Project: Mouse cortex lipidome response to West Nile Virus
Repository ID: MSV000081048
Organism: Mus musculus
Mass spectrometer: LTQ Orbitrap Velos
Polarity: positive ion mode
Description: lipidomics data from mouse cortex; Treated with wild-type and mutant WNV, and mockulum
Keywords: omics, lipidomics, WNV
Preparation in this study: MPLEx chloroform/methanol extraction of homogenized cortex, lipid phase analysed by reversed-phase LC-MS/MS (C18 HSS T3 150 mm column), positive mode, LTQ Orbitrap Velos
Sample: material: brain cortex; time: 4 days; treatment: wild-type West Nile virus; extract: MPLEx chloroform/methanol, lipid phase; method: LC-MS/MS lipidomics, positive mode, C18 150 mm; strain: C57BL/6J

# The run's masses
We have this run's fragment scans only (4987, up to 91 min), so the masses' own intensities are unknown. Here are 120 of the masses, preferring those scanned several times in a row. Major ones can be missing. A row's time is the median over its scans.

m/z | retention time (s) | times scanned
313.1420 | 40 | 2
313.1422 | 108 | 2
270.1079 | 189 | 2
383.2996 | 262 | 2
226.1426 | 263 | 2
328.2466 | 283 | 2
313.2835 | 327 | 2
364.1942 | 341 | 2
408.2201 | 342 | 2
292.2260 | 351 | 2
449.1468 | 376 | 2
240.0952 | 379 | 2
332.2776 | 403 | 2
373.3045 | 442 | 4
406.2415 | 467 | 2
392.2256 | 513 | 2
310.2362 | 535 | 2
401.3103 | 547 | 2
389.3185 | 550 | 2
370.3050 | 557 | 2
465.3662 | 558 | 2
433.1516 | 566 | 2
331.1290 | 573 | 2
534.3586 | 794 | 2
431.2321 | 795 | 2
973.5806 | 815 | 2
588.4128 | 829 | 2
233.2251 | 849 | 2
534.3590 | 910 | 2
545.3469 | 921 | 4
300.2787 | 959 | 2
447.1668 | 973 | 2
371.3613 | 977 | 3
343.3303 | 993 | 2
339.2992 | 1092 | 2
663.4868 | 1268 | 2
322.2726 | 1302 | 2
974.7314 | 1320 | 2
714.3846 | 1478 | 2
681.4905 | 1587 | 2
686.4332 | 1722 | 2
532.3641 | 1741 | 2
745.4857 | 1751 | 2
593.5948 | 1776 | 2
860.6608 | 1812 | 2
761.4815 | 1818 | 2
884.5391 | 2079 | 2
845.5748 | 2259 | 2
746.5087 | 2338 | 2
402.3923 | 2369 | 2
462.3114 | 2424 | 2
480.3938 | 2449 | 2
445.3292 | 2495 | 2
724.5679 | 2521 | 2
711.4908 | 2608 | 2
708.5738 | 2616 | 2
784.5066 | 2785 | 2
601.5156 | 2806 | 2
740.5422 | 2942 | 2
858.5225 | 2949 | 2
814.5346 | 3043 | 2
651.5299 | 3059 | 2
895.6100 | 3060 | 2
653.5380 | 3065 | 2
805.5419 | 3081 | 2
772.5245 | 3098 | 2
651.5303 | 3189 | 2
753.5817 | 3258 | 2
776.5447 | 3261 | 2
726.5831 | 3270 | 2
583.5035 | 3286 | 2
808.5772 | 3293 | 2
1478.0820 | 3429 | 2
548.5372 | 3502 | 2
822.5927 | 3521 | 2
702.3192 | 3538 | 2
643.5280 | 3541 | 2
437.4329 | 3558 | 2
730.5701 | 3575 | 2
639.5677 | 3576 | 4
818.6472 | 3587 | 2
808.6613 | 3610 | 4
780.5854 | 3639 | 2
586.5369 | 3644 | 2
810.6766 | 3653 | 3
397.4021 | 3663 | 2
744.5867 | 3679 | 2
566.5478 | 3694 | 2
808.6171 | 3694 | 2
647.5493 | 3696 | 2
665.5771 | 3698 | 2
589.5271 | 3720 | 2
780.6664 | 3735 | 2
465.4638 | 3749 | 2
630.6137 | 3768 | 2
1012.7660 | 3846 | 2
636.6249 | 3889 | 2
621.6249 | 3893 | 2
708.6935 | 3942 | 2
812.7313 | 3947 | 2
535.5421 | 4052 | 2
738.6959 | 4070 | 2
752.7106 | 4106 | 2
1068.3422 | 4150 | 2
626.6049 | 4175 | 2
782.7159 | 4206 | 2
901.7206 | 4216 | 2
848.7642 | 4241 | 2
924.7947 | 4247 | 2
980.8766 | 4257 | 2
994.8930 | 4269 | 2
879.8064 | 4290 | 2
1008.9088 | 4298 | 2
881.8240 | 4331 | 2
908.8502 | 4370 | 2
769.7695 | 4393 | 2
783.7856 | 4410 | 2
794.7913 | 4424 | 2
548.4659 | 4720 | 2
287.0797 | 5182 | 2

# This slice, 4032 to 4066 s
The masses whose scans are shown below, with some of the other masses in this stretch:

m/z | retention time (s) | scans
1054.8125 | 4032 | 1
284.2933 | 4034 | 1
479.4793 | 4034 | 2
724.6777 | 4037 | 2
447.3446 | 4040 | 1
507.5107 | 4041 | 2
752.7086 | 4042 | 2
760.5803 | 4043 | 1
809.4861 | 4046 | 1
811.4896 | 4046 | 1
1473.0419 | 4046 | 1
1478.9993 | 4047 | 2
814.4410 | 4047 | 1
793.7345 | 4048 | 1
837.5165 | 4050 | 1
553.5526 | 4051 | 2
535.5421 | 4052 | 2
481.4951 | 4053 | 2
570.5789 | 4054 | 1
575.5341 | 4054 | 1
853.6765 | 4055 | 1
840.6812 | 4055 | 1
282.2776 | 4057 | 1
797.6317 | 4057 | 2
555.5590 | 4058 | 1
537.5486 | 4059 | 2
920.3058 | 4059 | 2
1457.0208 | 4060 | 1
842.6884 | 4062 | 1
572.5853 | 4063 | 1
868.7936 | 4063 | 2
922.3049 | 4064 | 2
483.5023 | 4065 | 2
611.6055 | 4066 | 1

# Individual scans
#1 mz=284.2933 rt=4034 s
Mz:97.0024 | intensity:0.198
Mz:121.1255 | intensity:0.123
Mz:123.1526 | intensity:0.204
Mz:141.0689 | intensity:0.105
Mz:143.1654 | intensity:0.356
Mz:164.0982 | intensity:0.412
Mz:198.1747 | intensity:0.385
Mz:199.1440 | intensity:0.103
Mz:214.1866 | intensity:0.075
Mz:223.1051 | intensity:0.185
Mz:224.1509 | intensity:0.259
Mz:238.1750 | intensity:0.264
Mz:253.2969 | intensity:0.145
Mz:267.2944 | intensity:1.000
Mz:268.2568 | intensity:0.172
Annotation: Ion formula probably C18H38NO+.

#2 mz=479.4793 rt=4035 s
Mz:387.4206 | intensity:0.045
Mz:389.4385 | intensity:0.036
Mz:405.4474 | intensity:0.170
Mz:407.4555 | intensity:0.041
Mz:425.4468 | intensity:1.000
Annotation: Ion formula probably C32H63O2+. A better scan would help confirm this.

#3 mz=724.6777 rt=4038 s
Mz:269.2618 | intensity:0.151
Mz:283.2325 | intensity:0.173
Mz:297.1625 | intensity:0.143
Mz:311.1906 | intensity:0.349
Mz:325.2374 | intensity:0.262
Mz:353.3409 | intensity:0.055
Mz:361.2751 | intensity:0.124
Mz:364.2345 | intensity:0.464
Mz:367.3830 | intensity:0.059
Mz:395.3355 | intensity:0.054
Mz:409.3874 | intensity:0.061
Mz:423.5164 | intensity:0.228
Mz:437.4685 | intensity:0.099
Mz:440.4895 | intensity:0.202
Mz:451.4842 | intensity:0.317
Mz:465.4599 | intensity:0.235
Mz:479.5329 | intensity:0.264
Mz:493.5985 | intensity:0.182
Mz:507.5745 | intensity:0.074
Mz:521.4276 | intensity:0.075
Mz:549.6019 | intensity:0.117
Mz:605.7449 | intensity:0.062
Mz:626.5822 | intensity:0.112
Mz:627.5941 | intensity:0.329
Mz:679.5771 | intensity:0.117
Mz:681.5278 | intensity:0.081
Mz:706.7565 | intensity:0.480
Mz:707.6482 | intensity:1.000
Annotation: Fragments: 451.4842 C31H63O+, 325.2374 C19H33O4+. Ion formula probably C45H90NO5+.

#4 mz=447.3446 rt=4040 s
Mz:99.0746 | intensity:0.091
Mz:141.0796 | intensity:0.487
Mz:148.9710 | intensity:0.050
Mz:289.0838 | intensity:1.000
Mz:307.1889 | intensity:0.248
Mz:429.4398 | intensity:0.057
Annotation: C28H47O4+; most likely C28H46O4 as [M+H]+. No structure assigned. Some main peaks are unassigned, so the spectrum may be mixed.

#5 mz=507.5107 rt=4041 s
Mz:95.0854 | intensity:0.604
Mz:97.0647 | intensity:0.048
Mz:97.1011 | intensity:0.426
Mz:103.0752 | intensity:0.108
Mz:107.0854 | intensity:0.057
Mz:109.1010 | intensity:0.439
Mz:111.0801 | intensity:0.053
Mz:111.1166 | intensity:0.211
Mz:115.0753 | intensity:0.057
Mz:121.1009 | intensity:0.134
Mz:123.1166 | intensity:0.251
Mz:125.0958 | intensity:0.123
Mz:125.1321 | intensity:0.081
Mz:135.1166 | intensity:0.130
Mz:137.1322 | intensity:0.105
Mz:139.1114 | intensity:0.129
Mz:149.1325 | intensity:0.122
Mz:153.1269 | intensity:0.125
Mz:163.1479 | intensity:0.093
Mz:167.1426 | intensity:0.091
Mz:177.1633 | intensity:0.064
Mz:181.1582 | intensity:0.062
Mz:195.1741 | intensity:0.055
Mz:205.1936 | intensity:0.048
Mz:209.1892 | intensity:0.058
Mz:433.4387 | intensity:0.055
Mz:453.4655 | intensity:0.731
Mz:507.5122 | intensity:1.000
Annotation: Fragment formulas: 453.4655 C30H61O2+, 123.1166 C9H15+, 111.1166 C8H15+, 109.1010 C8H13+, 97.1011 C7H13+, 95.0854 C7H11+. Ion formula probably C34H67O2+.

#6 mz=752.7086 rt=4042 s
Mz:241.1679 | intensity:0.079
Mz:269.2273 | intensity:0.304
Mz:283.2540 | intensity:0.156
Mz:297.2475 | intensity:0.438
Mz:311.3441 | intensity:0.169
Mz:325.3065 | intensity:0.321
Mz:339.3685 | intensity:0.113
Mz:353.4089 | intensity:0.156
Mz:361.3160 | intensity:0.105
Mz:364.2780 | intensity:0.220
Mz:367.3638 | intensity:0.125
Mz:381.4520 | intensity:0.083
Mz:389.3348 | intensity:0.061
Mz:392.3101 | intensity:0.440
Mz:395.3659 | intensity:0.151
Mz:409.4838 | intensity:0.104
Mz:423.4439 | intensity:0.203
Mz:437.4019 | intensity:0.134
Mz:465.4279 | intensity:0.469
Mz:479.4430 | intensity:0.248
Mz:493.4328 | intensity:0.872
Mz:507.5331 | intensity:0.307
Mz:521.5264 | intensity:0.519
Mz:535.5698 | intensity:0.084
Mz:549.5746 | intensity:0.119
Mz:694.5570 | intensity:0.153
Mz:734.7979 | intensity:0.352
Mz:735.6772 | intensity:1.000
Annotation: Fragments: 521.5264 C35H69O2+, 465.4279 C30H57O3+. Ion formula probably C47H94NO5+.

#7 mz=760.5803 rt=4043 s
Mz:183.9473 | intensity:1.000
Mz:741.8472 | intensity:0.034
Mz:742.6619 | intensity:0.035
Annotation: Ion formula C42H83NO8P+; adduct and structure open. A better scan would help confirm this.

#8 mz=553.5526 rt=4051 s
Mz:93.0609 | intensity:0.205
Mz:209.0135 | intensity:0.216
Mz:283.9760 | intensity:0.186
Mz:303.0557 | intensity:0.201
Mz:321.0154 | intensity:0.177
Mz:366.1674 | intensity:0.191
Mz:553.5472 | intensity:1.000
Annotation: Ion formula probably C36H73O3+. A better scan would help confirm this.

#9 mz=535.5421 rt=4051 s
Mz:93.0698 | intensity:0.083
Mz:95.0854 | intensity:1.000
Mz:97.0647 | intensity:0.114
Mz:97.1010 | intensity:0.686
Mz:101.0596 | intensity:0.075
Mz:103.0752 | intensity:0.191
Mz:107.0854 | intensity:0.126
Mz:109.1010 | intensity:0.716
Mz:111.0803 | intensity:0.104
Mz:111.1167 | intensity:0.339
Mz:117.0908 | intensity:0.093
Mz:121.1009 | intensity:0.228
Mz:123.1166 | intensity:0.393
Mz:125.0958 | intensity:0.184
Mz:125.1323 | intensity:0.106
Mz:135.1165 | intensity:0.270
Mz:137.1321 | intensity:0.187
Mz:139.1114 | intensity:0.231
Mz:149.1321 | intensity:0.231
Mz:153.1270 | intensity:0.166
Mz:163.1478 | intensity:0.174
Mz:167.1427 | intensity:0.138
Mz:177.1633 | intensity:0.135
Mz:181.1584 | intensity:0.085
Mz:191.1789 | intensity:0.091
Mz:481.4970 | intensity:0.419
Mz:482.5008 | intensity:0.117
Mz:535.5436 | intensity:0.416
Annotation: Ion formula probably C36H71O2+. This ion alone may not settle the call.

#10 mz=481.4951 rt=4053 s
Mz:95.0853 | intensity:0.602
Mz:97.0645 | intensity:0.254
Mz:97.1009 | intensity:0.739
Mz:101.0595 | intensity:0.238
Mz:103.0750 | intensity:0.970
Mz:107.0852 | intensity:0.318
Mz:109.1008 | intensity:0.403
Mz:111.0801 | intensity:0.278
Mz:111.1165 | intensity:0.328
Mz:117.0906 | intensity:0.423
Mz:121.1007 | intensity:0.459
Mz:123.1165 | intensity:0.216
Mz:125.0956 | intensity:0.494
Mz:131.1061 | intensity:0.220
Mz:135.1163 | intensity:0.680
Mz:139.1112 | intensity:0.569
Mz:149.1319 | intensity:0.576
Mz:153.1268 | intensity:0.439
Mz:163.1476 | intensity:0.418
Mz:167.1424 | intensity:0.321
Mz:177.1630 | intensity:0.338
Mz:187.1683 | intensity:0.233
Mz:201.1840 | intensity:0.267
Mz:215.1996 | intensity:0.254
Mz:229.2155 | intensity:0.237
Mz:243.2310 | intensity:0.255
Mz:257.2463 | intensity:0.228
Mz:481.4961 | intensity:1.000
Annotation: Peaks explained: 135.1163 C10H15+, 103.0750 C5H11O2+, 97.1009 C7H13+. Ion formula probably C32H65O2+. Class: Fatty Acyls.

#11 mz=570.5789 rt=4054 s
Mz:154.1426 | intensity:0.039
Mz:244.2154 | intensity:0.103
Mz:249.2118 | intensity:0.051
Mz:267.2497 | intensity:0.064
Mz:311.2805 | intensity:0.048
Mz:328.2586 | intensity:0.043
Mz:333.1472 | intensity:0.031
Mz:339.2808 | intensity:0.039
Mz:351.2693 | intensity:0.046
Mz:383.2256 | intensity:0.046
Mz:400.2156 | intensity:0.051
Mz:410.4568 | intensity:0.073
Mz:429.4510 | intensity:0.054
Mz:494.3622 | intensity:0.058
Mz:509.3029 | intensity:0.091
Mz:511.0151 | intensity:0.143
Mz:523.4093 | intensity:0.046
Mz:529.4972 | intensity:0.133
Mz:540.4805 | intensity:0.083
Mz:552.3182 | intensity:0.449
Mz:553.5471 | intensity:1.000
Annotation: Ion formula probably C36H76NO3+.

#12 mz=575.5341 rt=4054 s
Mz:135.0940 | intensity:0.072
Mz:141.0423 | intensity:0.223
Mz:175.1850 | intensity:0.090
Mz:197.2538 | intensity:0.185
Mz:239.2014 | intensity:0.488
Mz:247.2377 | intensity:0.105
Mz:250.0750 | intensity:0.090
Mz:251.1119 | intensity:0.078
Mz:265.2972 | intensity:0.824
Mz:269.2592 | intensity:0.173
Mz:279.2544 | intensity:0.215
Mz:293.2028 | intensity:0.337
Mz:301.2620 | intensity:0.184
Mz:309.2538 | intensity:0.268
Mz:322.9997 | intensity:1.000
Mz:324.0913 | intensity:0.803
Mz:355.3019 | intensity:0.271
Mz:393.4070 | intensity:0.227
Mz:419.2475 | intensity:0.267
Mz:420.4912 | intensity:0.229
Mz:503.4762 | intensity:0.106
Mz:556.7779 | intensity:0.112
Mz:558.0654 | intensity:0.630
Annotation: Ion formula probably C36H72NaO3+. This ion alone may not settle the call.

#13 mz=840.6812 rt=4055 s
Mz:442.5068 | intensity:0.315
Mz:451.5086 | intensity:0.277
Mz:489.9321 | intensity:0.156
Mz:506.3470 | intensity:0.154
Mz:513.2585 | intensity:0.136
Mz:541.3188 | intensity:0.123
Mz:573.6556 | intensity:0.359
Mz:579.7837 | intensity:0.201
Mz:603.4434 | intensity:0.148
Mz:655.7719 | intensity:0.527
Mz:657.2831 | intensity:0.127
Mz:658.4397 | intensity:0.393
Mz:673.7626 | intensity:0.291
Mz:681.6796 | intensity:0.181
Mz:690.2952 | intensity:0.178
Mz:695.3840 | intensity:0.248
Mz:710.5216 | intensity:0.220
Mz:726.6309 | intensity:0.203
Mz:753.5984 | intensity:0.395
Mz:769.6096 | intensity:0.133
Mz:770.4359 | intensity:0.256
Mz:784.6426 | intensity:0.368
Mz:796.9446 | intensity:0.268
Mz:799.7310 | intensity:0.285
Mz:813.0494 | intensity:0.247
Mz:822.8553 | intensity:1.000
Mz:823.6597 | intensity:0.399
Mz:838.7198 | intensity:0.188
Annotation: Mass differences fit NH3 to 823.6597. Ion formula probably C49H95NO7P+. A better scan would help confirm this.

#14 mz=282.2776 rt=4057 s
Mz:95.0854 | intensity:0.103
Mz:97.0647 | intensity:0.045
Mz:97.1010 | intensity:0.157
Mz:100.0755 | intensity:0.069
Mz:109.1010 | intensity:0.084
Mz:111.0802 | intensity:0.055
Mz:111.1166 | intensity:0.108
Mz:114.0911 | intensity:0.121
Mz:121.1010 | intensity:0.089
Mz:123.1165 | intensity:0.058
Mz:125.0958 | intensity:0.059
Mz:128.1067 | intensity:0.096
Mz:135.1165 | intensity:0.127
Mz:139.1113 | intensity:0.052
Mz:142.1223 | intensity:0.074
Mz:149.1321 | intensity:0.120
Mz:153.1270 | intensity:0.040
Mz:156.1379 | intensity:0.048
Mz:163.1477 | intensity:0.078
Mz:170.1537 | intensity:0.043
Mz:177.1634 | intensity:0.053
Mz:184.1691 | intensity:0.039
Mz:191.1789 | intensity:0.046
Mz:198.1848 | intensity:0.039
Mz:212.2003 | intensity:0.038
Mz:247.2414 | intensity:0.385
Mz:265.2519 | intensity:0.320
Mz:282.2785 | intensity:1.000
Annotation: Mass differences fit NH3 to 265.2519, H2O + NH3 to 247.2414. Assigned ions: 265.2519 C18H33O+, 247.2414 C18H31+, 149.1321 C11H17+, 135.1165 C10H15+, 114.0911 C6H12NO+, 97.1010 C7H13+. Tentatively the lipid FA 18:1 amide (C18H35NO, [M+H]+).

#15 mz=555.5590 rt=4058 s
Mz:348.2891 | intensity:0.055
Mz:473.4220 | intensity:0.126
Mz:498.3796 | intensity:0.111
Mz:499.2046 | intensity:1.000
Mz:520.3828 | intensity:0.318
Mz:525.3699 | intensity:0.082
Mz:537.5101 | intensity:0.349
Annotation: Ion formula probably C36H73O3+. What was isolated is the M+2 isotope of that ion.

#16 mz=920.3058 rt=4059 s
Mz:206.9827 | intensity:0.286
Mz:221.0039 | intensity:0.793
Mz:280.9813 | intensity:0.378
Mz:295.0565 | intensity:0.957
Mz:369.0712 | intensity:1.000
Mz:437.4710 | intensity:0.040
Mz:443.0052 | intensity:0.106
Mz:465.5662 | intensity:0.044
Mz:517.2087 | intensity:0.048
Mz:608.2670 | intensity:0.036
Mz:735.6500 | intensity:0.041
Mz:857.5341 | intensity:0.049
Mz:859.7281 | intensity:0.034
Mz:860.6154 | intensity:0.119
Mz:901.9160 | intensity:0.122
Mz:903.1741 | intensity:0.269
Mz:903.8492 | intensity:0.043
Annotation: Reads as siloxane background ion. A better scan would help confirm this.

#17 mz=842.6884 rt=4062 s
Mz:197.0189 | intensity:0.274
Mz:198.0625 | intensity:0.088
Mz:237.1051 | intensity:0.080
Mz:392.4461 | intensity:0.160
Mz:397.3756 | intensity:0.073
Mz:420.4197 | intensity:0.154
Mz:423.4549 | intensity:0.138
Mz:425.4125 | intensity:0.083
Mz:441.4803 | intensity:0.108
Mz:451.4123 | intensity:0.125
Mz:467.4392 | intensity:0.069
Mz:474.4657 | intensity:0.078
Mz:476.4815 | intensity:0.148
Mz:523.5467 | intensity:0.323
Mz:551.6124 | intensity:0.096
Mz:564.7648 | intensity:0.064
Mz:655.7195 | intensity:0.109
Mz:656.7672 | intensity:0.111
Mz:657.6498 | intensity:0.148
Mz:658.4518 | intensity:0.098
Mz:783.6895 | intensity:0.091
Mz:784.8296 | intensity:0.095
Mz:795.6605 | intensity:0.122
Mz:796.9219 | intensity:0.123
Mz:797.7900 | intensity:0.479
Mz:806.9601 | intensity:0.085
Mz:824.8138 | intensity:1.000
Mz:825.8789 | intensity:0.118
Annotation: Ion formula probably C49H95NO7P+. What was isolated is the M+2 isotope of that ion.

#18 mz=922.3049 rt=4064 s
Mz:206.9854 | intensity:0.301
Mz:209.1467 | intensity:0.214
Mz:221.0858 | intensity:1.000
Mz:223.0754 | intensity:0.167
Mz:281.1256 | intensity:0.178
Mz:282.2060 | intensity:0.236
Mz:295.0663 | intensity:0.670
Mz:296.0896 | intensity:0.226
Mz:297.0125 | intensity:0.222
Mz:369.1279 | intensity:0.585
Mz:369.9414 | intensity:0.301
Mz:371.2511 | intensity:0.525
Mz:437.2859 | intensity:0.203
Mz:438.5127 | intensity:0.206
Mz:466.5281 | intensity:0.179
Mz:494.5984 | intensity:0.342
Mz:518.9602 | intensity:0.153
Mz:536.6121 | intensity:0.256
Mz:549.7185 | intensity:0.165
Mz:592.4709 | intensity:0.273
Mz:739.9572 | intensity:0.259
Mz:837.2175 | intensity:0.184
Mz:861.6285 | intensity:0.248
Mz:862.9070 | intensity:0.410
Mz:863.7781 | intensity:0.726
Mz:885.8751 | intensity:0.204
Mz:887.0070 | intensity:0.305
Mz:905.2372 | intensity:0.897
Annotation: Reads as siloxane background ion. A better scan would help confirm this.

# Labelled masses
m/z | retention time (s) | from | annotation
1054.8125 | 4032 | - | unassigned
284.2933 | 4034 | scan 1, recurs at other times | tentatively C18H38NO+ (perhaps background, or a peak's tail)
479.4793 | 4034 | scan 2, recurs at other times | tentatively C32H63O2+ (perhaps background, or a peak's tail)
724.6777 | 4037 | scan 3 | tentatively C45H90NO5+
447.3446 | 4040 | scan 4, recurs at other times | probably C28H46O4 [M+H]+ (the spectrum may be mixed) (perhaps background, or a peak's tail)
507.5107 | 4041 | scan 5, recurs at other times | tentatively C34H67O2+ (perhaps background, or a peak's tail)
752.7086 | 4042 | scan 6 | tentatively C47H94NO5+
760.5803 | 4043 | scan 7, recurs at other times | probably C42H83NO8P+ (perhaps background, or a peak's tail)
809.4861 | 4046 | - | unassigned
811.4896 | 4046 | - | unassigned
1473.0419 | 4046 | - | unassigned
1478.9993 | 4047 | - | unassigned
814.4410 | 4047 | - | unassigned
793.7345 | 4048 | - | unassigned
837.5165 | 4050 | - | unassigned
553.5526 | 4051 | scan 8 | tentatively C36H73O3+
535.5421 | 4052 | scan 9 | tentatively C36H71O2+
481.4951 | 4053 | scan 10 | tentatively C32H65O2+
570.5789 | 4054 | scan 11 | tentatively C36H76NO3+
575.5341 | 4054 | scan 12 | tentatively C36H72NaO3+
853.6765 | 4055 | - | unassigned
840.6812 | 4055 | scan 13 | tentatively C49H95NO7P+
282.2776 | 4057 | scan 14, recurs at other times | tentatively FA 18:1 amide, C18H35NO [M+H]+, usually a lab contaminant (perhaps background, or a peak's tail)
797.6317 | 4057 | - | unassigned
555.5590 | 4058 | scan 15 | perhaps an isotope peak of C36H73O3+
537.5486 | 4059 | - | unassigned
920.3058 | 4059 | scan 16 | probably a siloxane background ion
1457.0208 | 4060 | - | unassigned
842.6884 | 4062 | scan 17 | perhaps an isotope peak of C49H95NO7P+
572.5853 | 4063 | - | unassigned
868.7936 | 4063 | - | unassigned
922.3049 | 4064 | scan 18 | probably a siloxane background ion
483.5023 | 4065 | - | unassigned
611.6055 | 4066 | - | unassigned